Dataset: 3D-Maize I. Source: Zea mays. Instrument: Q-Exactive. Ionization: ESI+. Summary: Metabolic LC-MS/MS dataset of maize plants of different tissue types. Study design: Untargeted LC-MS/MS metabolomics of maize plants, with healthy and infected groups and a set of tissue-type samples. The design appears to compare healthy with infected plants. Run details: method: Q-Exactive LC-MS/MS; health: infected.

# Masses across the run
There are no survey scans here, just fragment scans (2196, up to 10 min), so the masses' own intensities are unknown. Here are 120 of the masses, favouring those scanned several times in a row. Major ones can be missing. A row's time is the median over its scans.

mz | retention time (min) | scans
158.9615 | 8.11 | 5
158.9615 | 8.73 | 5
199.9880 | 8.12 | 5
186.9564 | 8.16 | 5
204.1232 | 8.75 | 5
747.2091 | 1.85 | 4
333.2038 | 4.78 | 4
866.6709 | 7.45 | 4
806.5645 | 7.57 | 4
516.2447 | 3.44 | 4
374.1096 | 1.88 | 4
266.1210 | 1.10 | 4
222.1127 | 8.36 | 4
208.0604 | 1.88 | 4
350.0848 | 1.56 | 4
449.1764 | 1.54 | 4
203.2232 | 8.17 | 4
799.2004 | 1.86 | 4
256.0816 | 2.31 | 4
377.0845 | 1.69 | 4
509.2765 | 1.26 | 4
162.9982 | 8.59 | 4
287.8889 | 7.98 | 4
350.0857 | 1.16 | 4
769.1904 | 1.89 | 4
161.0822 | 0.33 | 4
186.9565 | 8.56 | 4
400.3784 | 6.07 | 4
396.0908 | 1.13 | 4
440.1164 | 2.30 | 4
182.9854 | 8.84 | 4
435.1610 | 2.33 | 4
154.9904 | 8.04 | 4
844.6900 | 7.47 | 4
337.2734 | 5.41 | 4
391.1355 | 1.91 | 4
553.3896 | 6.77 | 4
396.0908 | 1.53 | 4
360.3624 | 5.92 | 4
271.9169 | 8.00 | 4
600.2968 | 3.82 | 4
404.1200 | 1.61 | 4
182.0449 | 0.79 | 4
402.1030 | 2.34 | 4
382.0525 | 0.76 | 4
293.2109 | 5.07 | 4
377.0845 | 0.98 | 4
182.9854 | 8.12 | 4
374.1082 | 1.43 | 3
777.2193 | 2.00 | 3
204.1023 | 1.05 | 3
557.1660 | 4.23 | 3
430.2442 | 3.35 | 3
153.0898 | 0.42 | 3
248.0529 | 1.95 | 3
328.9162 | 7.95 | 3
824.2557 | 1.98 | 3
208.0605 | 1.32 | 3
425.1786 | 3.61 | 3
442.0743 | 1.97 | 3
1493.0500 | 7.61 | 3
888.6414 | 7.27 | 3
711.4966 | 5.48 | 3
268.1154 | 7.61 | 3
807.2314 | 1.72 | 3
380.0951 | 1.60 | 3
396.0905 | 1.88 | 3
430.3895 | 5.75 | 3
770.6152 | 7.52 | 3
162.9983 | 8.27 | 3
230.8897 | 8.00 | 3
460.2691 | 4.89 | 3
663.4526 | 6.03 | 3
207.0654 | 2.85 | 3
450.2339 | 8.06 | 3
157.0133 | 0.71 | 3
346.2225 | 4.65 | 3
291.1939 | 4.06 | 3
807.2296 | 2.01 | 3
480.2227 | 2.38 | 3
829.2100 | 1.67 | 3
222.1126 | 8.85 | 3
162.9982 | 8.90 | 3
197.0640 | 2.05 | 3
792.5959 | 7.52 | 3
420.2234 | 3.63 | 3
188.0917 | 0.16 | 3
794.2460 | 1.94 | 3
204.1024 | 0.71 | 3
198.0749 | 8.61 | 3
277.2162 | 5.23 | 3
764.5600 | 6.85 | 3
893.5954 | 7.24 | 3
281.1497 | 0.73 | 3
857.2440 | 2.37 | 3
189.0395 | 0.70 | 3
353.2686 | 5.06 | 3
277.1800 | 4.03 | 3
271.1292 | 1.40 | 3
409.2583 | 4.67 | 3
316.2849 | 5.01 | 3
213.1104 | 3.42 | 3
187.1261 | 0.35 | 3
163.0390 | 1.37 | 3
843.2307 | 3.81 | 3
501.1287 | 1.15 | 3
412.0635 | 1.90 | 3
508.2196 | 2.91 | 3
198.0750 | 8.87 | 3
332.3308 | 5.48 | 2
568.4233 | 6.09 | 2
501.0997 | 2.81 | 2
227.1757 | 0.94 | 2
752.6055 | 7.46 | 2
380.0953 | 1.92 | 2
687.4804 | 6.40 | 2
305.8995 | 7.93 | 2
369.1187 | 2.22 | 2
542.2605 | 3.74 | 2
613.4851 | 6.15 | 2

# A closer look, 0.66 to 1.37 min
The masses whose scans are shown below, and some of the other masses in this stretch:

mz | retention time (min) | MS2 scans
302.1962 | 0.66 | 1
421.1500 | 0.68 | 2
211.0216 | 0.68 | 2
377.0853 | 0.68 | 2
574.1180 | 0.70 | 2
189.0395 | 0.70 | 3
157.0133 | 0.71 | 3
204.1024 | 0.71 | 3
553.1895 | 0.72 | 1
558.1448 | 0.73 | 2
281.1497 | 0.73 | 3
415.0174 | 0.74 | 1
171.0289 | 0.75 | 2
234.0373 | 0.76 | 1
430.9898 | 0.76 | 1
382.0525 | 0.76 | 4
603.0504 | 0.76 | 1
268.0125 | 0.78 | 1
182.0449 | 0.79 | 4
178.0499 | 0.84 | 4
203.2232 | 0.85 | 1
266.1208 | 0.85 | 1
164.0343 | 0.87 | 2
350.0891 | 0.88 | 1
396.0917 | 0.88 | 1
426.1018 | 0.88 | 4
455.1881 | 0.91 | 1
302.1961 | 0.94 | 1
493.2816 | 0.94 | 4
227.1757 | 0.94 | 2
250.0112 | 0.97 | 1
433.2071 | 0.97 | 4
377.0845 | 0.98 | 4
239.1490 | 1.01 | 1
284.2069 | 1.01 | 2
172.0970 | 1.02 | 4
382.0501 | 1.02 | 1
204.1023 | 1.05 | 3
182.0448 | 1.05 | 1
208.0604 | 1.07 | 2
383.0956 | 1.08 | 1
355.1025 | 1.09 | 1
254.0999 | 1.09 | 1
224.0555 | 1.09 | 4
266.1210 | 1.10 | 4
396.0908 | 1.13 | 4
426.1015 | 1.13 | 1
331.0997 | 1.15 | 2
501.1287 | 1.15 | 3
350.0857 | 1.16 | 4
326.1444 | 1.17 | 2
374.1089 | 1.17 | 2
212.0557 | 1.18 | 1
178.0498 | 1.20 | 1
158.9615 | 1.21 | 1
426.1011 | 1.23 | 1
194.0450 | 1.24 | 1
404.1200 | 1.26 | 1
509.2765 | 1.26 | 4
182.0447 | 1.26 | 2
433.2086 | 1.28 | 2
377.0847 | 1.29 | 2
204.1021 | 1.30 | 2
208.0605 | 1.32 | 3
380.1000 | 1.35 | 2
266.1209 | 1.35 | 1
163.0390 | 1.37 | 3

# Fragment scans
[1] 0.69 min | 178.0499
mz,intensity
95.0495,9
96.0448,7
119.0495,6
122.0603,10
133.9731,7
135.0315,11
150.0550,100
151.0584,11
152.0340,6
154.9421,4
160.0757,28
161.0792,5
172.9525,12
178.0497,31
Ion C9H8NO3+, likely [M+H]+ of C9H7NO3; structure open.
Candidates for C9H7NO3 [M+H]+, with the chance of each:
  18% 5-Methoxyisatin, COc1ccc2c(c1)C(=O)C(=O)N2
  82% something else
Annotated peaks:
  m/z 178.0497 C9H8NO3+ (precursor)
  m/z 152.0340 C7H6NO3+ (C2H2 lost)
  m/z 150.0550 C8H8NO2+ (CO lost)
  m/z 135.0315 C7H5NO2+•
  m/z 122.0603 C7H8NO+ (C2O2 lost)
  m/z 119.0495 C8H7O+ (CHNO2 lost)
  m/z 96.0448 C5H6NO+ (C4H2O2 lost)
  m/z 95.0495 C6H7O+ (C3HNO2 lost)

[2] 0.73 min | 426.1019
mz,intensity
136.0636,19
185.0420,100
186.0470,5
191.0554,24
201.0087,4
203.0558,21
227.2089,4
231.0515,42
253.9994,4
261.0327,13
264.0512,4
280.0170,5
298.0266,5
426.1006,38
Ion C16H21NNaO11+, likely [M+Na]+ of C16H21NO11; structure open. Class: Organooxygen compounds. A better scan would help confirm this.
Candidates for C16H21NO11 [M+Na]+, with the chance of each:
  38% COc1ccc2c(c1OC)OC(OC1OC(CO)C(O)C(O)C1O)C(=O)N2O
  4% COc1ccc2c(c1)OC(O)(C1(O)C(O)OC(CO)C(O)C1O)C(=O)N2OC
  3% COc1cc2c(cc1OC)N(O)C(=O)C(OC1OC(CO)C(O)C(O)C1O)O2 (in silico)
  3% COc1c(CO)ccc2c1OC(OC1OC(CO)C(O)C(O)C1O)C(=O)N2O
  52% something else
Annotated peaks:
  m/z 426.1006 C16H21NNaO11+ (precursor)
  m/z 264.0512 C12H10NO6+
  m/z 231.0515 C9H11O7+ (C7H10NNaO4 lost)
  m/z 203.0558 C8H11O6+
  m/z 191.0554 C7H11O6+
  m/z 185.0420 C6H10NaO5+

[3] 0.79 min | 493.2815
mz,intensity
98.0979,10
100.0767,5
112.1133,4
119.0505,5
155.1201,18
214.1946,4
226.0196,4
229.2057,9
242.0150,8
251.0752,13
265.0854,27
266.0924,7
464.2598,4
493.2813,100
Ion formula C28H37N4O4+; adduct and structure open. A better scan would help confirm this.

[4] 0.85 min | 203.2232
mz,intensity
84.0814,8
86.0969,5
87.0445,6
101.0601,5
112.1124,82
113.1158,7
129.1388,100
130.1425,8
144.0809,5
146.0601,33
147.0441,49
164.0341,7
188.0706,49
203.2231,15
[M+H]+ of C10H26N4; probably Spermine, NCCCNCCCCNCCCN or a near isomer. Some main peaks are unassigned, so the spectrum may be mixed.

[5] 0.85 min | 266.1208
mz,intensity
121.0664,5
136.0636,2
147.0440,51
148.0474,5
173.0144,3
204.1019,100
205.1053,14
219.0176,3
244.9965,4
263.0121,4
Ion C14H20NO2S+, likely [M]+ of C14H20NO2S; structure open.
Candidates for C14H20NO2S [M]+, with the chance of each:
  24% C[S+](C)CCCNC(=O)C=Cc1ccc(O)cc1 (in silico)
  76% something else
Annotated peaks:
  m/z 204.1019 C12H14NO2+ (C2H6S lost)
  m/z 147.0440 C9H7O2+ (C5H13NS lost)

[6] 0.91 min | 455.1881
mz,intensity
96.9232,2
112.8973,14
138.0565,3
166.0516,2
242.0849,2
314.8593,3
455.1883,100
Ion formula C20H32NaO10+; adduct and structure open. Another ion of the same compound would help confirm this.

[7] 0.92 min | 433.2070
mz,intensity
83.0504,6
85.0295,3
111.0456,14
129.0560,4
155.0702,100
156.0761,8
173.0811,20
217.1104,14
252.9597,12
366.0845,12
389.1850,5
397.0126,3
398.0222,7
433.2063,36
Ion formula probably C20H33O10+. Another ion of the same compound would help confirm this.
Annotated peaks:
  m/z 433.2063 C20H33O10+ (precursor)
  m/z 173.0811 C8H13O4+
  m/z 155.0702 C8H11O3+

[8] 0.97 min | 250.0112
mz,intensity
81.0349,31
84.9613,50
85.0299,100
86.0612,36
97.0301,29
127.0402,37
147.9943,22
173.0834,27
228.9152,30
Ion formula probably C9H9KNO5+. Another ion of the same compound would help confirm this.

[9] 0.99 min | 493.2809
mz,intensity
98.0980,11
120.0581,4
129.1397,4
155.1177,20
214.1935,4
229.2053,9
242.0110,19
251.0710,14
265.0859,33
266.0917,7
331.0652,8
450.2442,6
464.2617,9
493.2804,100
Tentatively O=C1C2c3cc(ccc3OC2c2ccc(O)cc2)C2CC(O)=NCCCN1CCCCNCCCN2 or a related isomer (C28H36N4O4, [M+H]+). A better scan would help confirm this.
Candidates for C28H36N4O4 [M+H]+, with the chance of each:
  31% O=C1C2c3cc(ccc3OC2c2ccc(O)cc2)C2CC(O)=NCCCN1CCCCNCCCN2
  11% O=C1CC2NCCCNCCCCN(CCCN1)C(=O)C=Cc1ccc(O)c(c1)Oc1ccc2cc1
  10% O=C1CC2NCCCNCCCCN(CCCN1)C(=O)C1c3c(cccc32)OC1c1ccc(O)cc1
  5% O=C1CC2NCCCCNCCCN(CCCN1)C(=O)C1c3cc2ccc3OC1c1ccc(O)cc1
  43% something else
Annotated peaks:
  m/z 493.2804 C28H37N4O4+ (precursor)
  m/z 265.0859 C17H13O3+
  m/z 251.0710 C16H11O3+
  m/z 155.1177 C8H15N2O+
  m/z 129.1397 C7H17N2+
  m/z 120.0581 C8H8O+•

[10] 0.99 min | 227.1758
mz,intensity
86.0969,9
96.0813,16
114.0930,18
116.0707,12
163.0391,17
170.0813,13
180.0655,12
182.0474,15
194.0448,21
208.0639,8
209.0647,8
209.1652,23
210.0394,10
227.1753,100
Ion formula probably C12H23N2O2+.

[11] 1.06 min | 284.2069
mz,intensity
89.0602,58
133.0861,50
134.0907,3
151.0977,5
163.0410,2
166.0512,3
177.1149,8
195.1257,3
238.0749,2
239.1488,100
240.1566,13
[M+NH4]+ of C12H26O6; best candidate, uncertain: 3,6,9,12,15-Pentaoxaheptadecan-1-ol, CCOCCOCCOCCOCCOCCO.
Candidates for C12H26O6 [M+NH4]+, with the chance of each:
  55% 3,6,9,12,15-Pentaoxaheptadecan-1-ol, CCOCCOCCOCCOCCOCCO
  45% something else
Annotated peaks:
  m/z 239.1488 C10H23O6+ (C2H7N lost)
  m/z 151.0977 C6H15O4+ (C6H15NO2 lost)
  m/z 133.0861 C6H13O3+
  m/z 89.0602 C4H9O2+

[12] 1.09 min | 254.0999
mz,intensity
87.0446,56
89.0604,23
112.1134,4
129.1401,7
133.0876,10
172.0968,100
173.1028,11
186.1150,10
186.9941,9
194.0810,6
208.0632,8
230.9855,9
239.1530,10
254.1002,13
Ion C10H17NNaO5+, likely [M+Na]+ of C10H17NO5; structure open. A better scan would help confirm this.
Candidates for C10H17NO5 [M+Na]+, with the chance of each:
  29% 2-[acetyl(2-acetyloxyethyl)amino]ethyl acetate, CC(=O)OCCN(CCOC(C)=O)C(C)=O
  71% something else
Annotated peaks:
  m/z 254.1002 C10H17NNaO5+ (precursor)
  m/z 194.0810 C10H12NO3+
  m/z 172.0968 C8H14NO3+ (C2H3NaO2 lost)
  m/z 89.0604 C4H9O2+ (C6H8NNaO3 lost)
  m/z 87.0446 C4H7O2+ (C6H10NNaO3 lost)

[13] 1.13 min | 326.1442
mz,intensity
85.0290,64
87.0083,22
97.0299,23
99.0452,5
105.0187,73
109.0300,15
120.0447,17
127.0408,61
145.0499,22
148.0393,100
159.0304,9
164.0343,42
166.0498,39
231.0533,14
Ion formula C12H24NO9+; adduct and structure open.
Annotated peaks:
  m/z 166.0498 C8H8NO3+
  m/z 164.0343 C8H6NO3+
  m/z 145.0499 C6H9O4+ (C6H15NO5 lost)
  m/z 105.0187 C3H5O4+
  m/z 99.0452 C5H7O2+
  m/z 87.0083 C3H3O3+
  m/z 85.0290 C4H5O2+

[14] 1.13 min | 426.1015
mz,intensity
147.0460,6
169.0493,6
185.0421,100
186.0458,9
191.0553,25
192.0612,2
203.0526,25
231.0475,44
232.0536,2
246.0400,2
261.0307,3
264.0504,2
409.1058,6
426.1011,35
Ion C16H21NNaO11+, likely [M+Na]+ of C16H21NO11; structure open.
Candidates for C16H21NO11 [M+Na]+, with the chance of each:
  46% COc1ccc2c(c1OC)OC(OC1OC(CO)C(O)C(O)C1O)C(=O)N2O
  5% COc1ccc2c(c1)OC(O)(C1(O)C(O)OC(CO)C(O)C1O)C(=O)N2OC
  4% COc1cc2c(cc1OC)N(O)C(=O)C(OC1OC(CO)C(O)C(O)C1O)O2 (in silico)
  4% COc1c(CO)ccc2c1OC(OC1OC(CO)C(O)C(O)C1O)C(=O)N2O
  41% something else
Annotated peaks:
  m/z 426.1011 C16H21NNaO11+ (precursor)
  m/z 231.0475 C7H12NaO7+ (C9H9NO4 lost)
  m/z 203.0526 C6H12NaO6+
  m/z 191.0553 C7H11O6+
  m/z 185.0421 C6H10NaO5+
  m/z 169.0493 C8H9O4+

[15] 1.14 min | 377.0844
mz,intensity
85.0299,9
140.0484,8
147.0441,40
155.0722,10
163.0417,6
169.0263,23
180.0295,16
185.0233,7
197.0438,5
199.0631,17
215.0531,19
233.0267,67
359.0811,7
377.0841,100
Chlorogenic Acid, O=C(C=Cc1ccc(O)c(O)c1)OC1CC(O)(C(=O)O)CC(O)C1O or a close isomer (C16H18O9, [M+Na]+).
Candidates for C16H18O9 [M+Na]+, with the chance of each:
  45% Chlorogenic Acid, O=C(C=Cc1ccc(O)c(O)c1)OC1CC(O)(C(=O)O)CC(O)C1O
  14% Cryptochlorogenic acid, O=C(C=Cc1ccc(O)c(O)c1)OC1C(O)CC(O)(C(=O)O)CC1O
  10% 1-Caffeoylquinic acid, O=C(C=Cc1ccc(O)c(O)c1)OC1(C(=O)O)CC(O)C(O)C(O)C1
  7% O=C(C=Cc1ccc(O)c(O)c1)OC1CC(O)C(C(=O)O)C(O)C1O
  4% O=COC1(O)CC(O)C(OC(=O)C=Cc2ccc(O)c(O)c2)C(O)C1
  20% something else
Annotated peaks:
  m/z 377.0841 C16H18NaO9+ (precursor)
  m/z 233.0267 C6H10NaO8+ (C10H8O lost)
  m/z 215.0531 C7H12NaO6+ (C9H6O3 lost)
  m/z 169.0263 C9H6NaO2+
  m/z 147.0441 C9H7O2+

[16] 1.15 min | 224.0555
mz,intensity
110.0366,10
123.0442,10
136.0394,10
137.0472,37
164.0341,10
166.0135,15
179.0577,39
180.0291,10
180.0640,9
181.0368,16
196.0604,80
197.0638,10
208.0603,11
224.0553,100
Ion formula C10H10NO5+; adduct and structure open.
Annotated peaks:
  m/z 224.0553 C10H10NO5+ (precursor)
  m/z 196.0604 C9H10NO4+ (CO lost)
  m/z 181.0368 C8H7NO4+•
  m/z 180.0291 C8H6NO4+ (C2H4O lost)
  m/z 179.0577 C9H9NO3+•
  m/z 166.0135 C7H4NO4+ (C3H6O lost)
  m/z 164.0341 C8H6NO3+ (C2H4O2 lost)
  m/z 137.0472 C7H7NO2+•
  m/z 136.0394 C7H6NO2+ (C3H4O3 lost)
  m/z 123.0442 C7H7O2+ (C3H3NO3 lost)
  m/z 110.0366 C6H6O2+•

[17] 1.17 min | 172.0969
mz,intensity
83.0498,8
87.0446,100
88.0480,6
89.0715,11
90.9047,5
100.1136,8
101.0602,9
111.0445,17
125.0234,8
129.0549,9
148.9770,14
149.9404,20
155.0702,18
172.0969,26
Ion formula probably C8H14NO3+.
Annotated peaks:
  m/z 172.0969 C8H14NO3+ (precursor)
  m/z 155.0702 C8H11O3+ (NH3 lost)
  m/z 129.0549 C6H9O3+ (C2H5N lost)
  m/z 111.0445 C6H7O2+ (C2H7NO lost)
  m/z 101.0602 C5H9O2+ (C3H5NO lost)
  m/z 87.0446 C4H7O2+ (C4H7NO lost)
  m/z 83.0498 C5H7O+ (C3H7NO2 lost)

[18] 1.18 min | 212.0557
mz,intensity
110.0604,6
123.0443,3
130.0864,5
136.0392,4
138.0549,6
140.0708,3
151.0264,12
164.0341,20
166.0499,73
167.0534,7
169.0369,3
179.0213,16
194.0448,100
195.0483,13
[M+H]+ of C9H9NO5, probably DIMBOA, COc1ccc2c(c1)OC(O)C(=O)N2O.
Candidates for C9H9NO5 [M+H]+, with the chance of each:
  79% DIMBOA, COc1ccc2c(c1)OC(O)C(=O)N2O
  21% something else
Annotated peaks:
  m/z 194.0448 C9H8NO4+ (H2O lost)
  m/z 179.0213 C8H5NO4+•
  m/z 166.0499 C8H8NO3+ (CH2O2 lost)
  m/z 164.0341 C8H6NO3+ (CH4O2 lost)
  m/z 151.0264 C7H5NO3+•
  m/z 138.0549 C7H8NO2+ (C2H2O3 lost)
  m/z 110.0604 C6H8NO+ (C3H2O4 lost)

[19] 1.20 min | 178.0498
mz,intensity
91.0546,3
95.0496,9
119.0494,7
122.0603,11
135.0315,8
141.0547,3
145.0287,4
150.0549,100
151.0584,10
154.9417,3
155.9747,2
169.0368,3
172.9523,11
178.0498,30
Ion formula C9H8NO3+; adduct and structure open.
Annotated peaks:
  m/z 178.0498 C9H8NO3+ (precursor)
  m/z 150.0549 C8H8NO2+ (CO lost)
  m/z 122.0603 C7H8NO+ (C2O2 lost)
  m/z 119.0494 C8H7O+ (CHNO2 lost)
  m/z 95.0496 C6H7O+ (C3HNO2 lost)

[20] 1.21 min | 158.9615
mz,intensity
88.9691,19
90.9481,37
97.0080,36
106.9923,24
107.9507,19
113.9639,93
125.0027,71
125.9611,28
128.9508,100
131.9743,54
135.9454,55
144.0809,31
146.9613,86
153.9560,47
Reads as salt cluster ion.

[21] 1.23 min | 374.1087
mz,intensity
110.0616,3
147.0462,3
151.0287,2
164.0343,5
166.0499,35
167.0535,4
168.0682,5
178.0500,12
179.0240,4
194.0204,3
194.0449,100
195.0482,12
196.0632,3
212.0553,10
DIMBOA + O-Hex, COc1ccc2c(c1)OC(OC1OC(CO)C(O)C(O)C1O)C(=O)N2O or a close isomer (C15H19NO10, [M+H]+).
Annotated peaks:
  m/z 212.0553 C9H10NO5+ (C6H10O5 lost)
  m/z 194.0449 C9H8NO4+ (C6H12O6 lost)
  m/z 178.0500 C9H8NO3+ (C6H12O7 lost)
  m/z 166.0499 C8H8NO3+
  m/z 164.0343 C8H6NO3+

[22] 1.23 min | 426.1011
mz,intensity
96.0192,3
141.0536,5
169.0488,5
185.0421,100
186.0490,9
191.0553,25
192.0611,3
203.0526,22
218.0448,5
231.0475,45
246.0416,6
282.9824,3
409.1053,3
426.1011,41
Ion C16H21NNaO11+, likely [M+Na]+ of C16H21NO11; structure open. Class: Organooxygen compounds.
Candidates for C16H21NO11 [M+Na]+, with the chance of each:
  46% COc1ccc2c(c1OC)OC(OC1OC(CO)C(O)C(O)C1O)C(=O)N2O
  5% COc1ccc2c(c1)OC(O)(C1(O)C(O)OC(CO)C(O)C1O)C(=O)N2OC
  4% COc1cc2c(cc1OC)N(O)C(=O)C(OC1OC(CO)C(O)C(O)C1O)O2 (in silico)
  4% COc1c(CO)ccc2c1OC(OC1OC(CO)C(O)C(O)C1O)C(=O)N2O
  41% something else
Annotated peaks:
  m/z 426.1011 C16H21NNaO11+ (precursor)
  m/z 231.0475 C7H12NaO7+ (C9H9NO4 lost)
  m/z 218.0448 C11H8NO4+
  m/z 203.0526 C6H12NaO6+
  m/z 191.0553 C7H11O6+
  m/z 185.0421 C6H10NaO5+

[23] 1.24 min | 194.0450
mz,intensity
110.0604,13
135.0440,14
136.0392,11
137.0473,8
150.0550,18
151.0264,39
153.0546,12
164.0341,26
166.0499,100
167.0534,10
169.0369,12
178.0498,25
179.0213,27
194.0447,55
Ion formula C9H8NO4+; adduct and structure open.
Annotated peaks:
  m/z 194.0447 C9H8NO4+ (precursor)
  m/z 179.0213 C8H5NO4+•
  m/z 169.0369 C7H7NO4+•
  m/z 166.0499 C8H8NO3+ (CO lost)
  m/z 164.0341 C8H6NO3+ (CH2O lost)
  m/z 151.0264 C7H5NO3+•
  m/z 150.0550 C8H8NO2+ (CO2 lost)
  m/z 136.0392 C7H6NO2+ (C2H2O2 lost)
  m/z 135.0440 C8H7O2+ (CHNO2 lost)
  m/z 110.0604 C6H8NO+ (C3O3 lost)

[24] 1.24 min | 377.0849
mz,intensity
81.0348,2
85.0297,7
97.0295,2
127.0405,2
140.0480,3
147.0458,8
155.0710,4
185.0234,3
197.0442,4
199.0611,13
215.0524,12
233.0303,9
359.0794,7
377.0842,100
Chlorogenic Acid, O=C(C=Cc1ccc(O)c(O)c1)OC1CC(O)(C(=O)O)CC(O)C1O or a close isomer (C16H18O9, [M+Na]+).
Candidates for C16H18O9 [M+Na]+, with the chance of each:
  45% Chlorogenic Acid, O=C(C=Cc1ccc(O)c(O)c1)OC1CC(O)(C(=O)O)CC(O)C1O
  14% Cryptochlorogenic acid, O=C(C=Cc1ccc(O)c(O)c1)OC1C(O)CC(O)(C(=O)O)CC1O
  10% 1-Caffeoylquinic acid, O=C(C=Cc1ccc(O)c(O)c1)OC1(C(=O)O)CC(O)C(O)C(O)C1
  7% O=C(C=Cc1ccc(O)c(O)c1)OC1CC(O)C(C(=O)O)C(O)C1O
  4% O=COC1(O)CC(O)C(OC(=O)C=Cc2ccc(O)c(O)c2)C(O)C1
  20% something else
Annotated peaks:
  m/z 377.0842 C16H18NaO9+ (precursor)
  m/z 233.0303 C8H9O8+ (C8H9NaO lost)
  m/z 215.0524 C7H12NaO6+ (C9H6O3 lost)
  m/z 199.0611 C9H11O5+ (C7H7NaO4 lost)
  m/z 197.0442 C9H9O5+ (C7H9NaO4 lost)
  m/z 155.0710 C8H11O3+
  m/z 140.0480 C7H8O3+•
  m/z 97.0295 C5H5O2+

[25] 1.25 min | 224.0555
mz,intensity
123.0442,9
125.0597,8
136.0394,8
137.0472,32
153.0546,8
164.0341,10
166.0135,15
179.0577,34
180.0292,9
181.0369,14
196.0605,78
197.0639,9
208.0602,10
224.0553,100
Ion formula C10H10NO5+; adduct and structure open.
Annotated peaks:
  m/z 224.0553 C10H10NO5+ (precursor)
  m/z 196.0605 C9H10NO4+ (CO lost)
  m/z 181.0369 C8H7NO4+•
  m/z 180.0292 C8H6NO4+ (C2H4O lost)
  m/z 179.0577 C9H9NO3+•
  m/z 166.0135 C7H4NO4+ (C3H6O lost)
  m/z 164.0341 C8H6NO3+ (C2H4O2 lost)
  m/z 153.0546 C8H9O3+ (C2HNO2 lost)
  m/z 137.0472 C7H7NO2+•
  m/z 136.0394 C7H6NO2+ (C3H4O3 lost)
  m/z 125.0597 C7H9O2+ (C3HNO3 lost)
  m/z 123.0442 C7H7O2+ (C3H3NO3 lost)

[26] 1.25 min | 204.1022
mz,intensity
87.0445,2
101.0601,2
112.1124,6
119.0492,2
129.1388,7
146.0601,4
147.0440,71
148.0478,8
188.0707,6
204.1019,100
Ion formula C12H14NO2+; adduct and structure open.
Annotated peaks:
  m/z 204.1019 C12H14NO2+ (precursor)
  m/z 188.0707 C11H10NO2+ (CH4 lost)
  m/z 147.0440 C9H7O2+ (C3H7N lost)
  m/z 146.0601 C9H8NO+ (C3H6O lost)

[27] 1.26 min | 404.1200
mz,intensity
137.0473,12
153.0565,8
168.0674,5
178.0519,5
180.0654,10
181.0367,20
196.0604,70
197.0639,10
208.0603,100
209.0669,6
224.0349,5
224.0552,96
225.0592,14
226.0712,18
Ion C16H22NO11+, likely [M+H]+ of C16H21NO11; structure open.
Candidates for C16H21NO11 [M+H]+, with the chance of each:
  46% COc1ccc2c(c1OC)OC(OC1OC(CO)C(O)C(O)C1O)C(=O)N2O
  3% COc1cc2c(cc1OC)N(O)C(=O)C(OC1OC(CO)C(O)C(O)C1O)O2 (in silico)
  51% something else
Annotated peaks:
  m/z 226.0712 C10H12NO5+ (C6H10O6 lost)
  m/z 224.0552 C10H10NO5+ (C6H12O6 lost)
  m/z 209.0669 C7H13O7+ (C9H9NO4 lost)
  m/z 208.0603 C10H10NO4+ (C6H12O7 lost)
  m/z 196.0604 C9H10NO4+
  m/z 181.0367 C8H7NO4+•
  m/z 180.0654 C9H10NO3+
  m/z 137.0473 C7H7NO2+•

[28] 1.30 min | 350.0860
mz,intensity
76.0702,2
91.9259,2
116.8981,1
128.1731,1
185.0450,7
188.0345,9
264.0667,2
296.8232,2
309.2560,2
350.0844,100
Ion C14H17NNaO8+, likely [M+Na]+ of C14H17NO8; structure open. A better scan would help confirm this.
Candidates for C14H17NO8 [M+Na]+, with the chance of each:
  25% HBOA + O-Hex, O=C1Nc2ccccc2OC1OC1OC(CO)C(O)C(O)C1O
  4% O=C1Oc2ccccc2NC1OC1OC(CO)C(O)C(O)C1O
  71% something else
Annotated peaks:
  m/z 350.0844 C14H17NNaO8+ (precursor)
  m/z 188.0345 C10H6NO3+
  m/z 185.0450 C8H9O5+ (C6H8NNaO3 lost)

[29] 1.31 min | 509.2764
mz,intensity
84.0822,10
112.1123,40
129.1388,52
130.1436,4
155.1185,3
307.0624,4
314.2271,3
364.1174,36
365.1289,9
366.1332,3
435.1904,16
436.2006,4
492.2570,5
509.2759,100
Ion C28H37N4O5+, likely [M+H]+ of C28H36N4O5; structure open.
Annotated peaks:
  m/z 509.2759 C28H37N4O5+ (precursor)
  m/z 435.1904 C25H27N2O5+ (C3H10N2 lost)
  m/z 155.1185 C8H15N2O+
  m/z 129.1388 C7H17N2+
  m/z 112.1123 C7H14N+

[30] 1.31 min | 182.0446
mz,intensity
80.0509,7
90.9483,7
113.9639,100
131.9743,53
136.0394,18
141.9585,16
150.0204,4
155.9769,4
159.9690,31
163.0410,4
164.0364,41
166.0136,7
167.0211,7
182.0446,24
Ion formula C8H8NO4+; adduct and structure open. A better scan would help confirm this. Some main peaks are unassigned, so the spectrum may be mixed.

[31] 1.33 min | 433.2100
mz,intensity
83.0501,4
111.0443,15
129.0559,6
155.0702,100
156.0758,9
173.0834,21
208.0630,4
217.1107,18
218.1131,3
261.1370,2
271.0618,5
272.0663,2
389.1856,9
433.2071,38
Small ions: 111.0443 C6H7O2+. Formula candidates: C24H30N2NaO4+, score 0.10.

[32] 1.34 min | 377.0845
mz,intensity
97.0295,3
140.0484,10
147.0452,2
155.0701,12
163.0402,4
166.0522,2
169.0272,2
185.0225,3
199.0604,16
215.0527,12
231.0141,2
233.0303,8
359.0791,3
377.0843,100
Chlorogenic Acid, O=C(C=Cc1ccc(O)c(O)c1)OC1CC(O)(C(=O)O)CC(O)C1O or a close isomer (C16H18O9, [M+Na]+).
Candidates for C16H18O9 [M+Na]+, with the chance of each:
  28% Chlorogenic Acid, O=C(C=Cc1ccc(O)c(O)c1)OC1CC(O)(C(=O)O)CC(O)C1O
  9% Cryptochlorogenic acid, O=C(C=Cc1ccc(O)c(O)c1)OC1C(O)CC(O)(C(=O)O)CC1O
  8% 1-Caffeoylquinic acid, O=C(C=Cc1ccc(O)c(O)c1)OC1(C(=O)O)CC(O)C(O)C(O)C1
  55% something else
Annotated peaks:
  m/z 377.0843 C16H18NaO9+ (precursor)
  m/z 233.0303 C8H9O8+ (C8H9NaO lost)
  m/z 231.0141 C8H7O8+ (C8H11NaO lost)
  m/z 215.0527 C7H12NaO6+ (C9H6O3 lost)
  m/z 199.0604 C9H11O5+ (C7H7NaO4 lost)
  m/z 169.0272 C9H6NaO2+
  m/z 163.0402 C9H7O3+
  m/z 155.0701 C8H11O3+
  m/z 147.0452 C9H7O2+
  m/z 97.0295 C5H5O2+

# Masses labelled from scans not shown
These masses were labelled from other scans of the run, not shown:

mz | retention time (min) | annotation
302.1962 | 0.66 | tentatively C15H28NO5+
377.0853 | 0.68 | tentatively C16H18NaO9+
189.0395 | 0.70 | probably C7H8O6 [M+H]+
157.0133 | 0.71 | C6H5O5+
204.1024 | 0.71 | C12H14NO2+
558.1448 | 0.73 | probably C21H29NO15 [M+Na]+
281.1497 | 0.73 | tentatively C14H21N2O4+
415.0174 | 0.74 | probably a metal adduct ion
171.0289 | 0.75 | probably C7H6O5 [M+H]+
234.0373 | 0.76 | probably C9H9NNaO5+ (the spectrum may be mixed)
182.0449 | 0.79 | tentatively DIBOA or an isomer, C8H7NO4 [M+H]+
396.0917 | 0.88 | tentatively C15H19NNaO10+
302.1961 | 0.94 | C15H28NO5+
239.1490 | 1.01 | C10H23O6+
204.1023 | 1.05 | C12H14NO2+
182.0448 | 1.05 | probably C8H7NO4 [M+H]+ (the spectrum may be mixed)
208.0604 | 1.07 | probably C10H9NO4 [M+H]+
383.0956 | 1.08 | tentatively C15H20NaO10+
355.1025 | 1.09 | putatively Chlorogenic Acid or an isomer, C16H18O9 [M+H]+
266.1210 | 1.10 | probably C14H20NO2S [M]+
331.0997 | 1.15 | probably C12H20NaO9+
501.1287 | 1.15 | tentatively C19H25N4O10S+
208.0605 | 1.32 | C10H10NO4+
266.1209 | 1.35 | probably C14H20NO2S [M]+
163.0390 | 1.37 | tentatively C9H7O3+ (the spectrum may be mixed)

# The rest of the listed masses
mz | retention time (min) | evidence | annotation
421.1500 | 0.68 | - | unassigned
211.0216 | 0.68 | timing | probably [M+Na]+ of the molecule that gives 189.0395 (C7H8O6)
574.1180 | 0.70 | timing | probably [M+K]+ of the molecule that gives 558.1448 (C21H29NO15)
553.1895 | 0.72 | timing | probably [M+NH4]+ of the molecule that gives 558.1448 (C21H29NO15)
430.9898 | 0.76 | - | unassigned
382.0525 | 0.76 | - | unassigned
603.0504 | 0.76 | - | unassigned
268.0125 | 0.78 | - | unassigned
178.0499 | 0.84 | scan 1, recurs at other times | probably C9H7NO3 [M+H]+ (perhaps background, or a peak's tail)
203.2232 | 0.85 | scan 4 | likely Spermine or an isomer, C10H26N4 [M+H]+ (the spectrum may be mixed)
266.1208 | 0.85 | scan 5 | probably C14H20NO2S [M]+
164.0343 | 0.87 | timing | probably [M+H-H2O]+ of the molecule that gives 182.0449 (tentatively DIBOA or an isomer)
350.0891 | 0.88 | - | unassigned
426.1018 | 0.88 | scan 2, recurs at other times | probably C16H21NO11 [M+Na]+ (perhaps background, or a peak's tail)
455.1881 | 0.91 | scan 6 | probably C20H32NaO10+
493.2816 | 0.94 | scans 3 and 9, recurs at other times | tentatively O=C1C2c3cc(ccc3OC2c2ccc(O)cc2)C2CC(O)=NCCCN1CCCCNCCCN2 or an isomer, C28H36N4O4 [M+H]+ (perhaps background, or a peak's tail)
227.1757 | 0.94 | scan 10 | tentatively C12H23N2O2+
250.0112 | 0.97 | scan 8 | tentatively C9H9KNO5+
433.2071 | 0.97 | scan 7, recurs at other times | tentatively C20H33O10+ (perhaps background, or a peak's tail)
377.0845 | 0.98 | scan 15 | Chlorogenic Acid or an isomer, C16H18O9 [M+Na]+
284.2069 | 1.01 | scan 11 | tentatively 3,6,9,12,15-Pentaoxaheptadecan-1-ol, C12H26O6 [M+NH4]+, usually a lab contaminant
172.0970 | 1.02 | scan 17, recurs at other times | tentatively C8H14NO3+ (perhaps background, or a peak's tail)
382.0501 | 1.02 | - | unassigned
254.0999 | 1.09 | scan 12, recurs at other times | probably C10H17NO5 [M+Na]+ (perhaps background, or a peak's tail)
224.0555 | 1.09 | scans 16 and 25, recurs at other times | C10H10NO5+ (perhaps background, or a peak's tail)
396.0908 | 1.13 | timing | probably [M+Na]+ of the molecule that gives 374.1089 (DIMBOA + O-Hex or an isomer)
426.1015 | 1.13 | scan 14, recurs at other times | probably C16H21NO11 [M+Na]+ (perhaps background, or a peak's tail)
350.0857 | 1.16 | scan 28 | probably C14H17NO8 [M+Na]+
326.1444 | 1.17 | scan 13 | C12H24NO9+
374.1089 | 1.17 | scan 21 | DIMBOA + O-Hex or an isomer, C15H19NO10 [M+H]+
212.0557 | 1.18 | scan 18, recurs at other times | likely DIMBOA, C9H9NO5 [M+H]+ (perhaps background, or a peak's tail)
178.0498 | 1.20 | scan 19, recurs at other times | C9H8NO3+ (perhaps background, or a peak's tail)
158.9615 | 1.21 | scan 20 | probably a salt cluster ion
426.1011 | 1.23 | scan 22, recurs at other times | probably C16H21NO11 [M+Na]+ (perhaps background, or a peak's tail)
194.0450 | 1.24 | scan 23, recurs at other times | C9H8NO4+ (perhaps background, or a peak's tail)
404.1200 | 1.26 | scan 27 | probably C16H21NO11 [M+H]+
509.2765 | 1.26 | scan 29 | probably C28H36N4O5 [M+H]+
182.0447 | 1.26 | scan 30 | probably C8H8NO4+ (the spectrum may be mixed)
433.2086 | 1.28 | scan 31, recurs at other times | unassigned (perhaps background, or a peak's tail)
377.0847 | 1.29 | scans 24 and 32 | Chlorogenic Acid or an isomer, C16H18O9 [M+Na]+
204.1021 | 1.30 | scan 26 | C12H14NO2+
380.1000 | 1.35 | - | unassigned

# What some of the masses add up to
- At 0.70 min, 2 masses probably come from one molecule, C7H8O6: 189.0395 [M+H]+ and 211.0216 [M+Na]+.
- At 0.73 min, 3 masses probably come from one molecule, C21H29NO15: 558.1448 [M+Na]+, 553.1895 [M+NH4]+ and 574.1180 [M+K]+.
- At 0.79 min, 2 masses probably come from one molecule, tentatively DIBOA or an isomer (C8H7NO4): 182.0449 [M+H]+ and 164.0343 [M+H-H2O]+.
- At 1.17 min, 2 masses probably come from one molecule, DIMBOA + O-Hex or an isomer (C15H19NO10): 374.1089 [M+H]+ and 396.0908 [M+Na]+.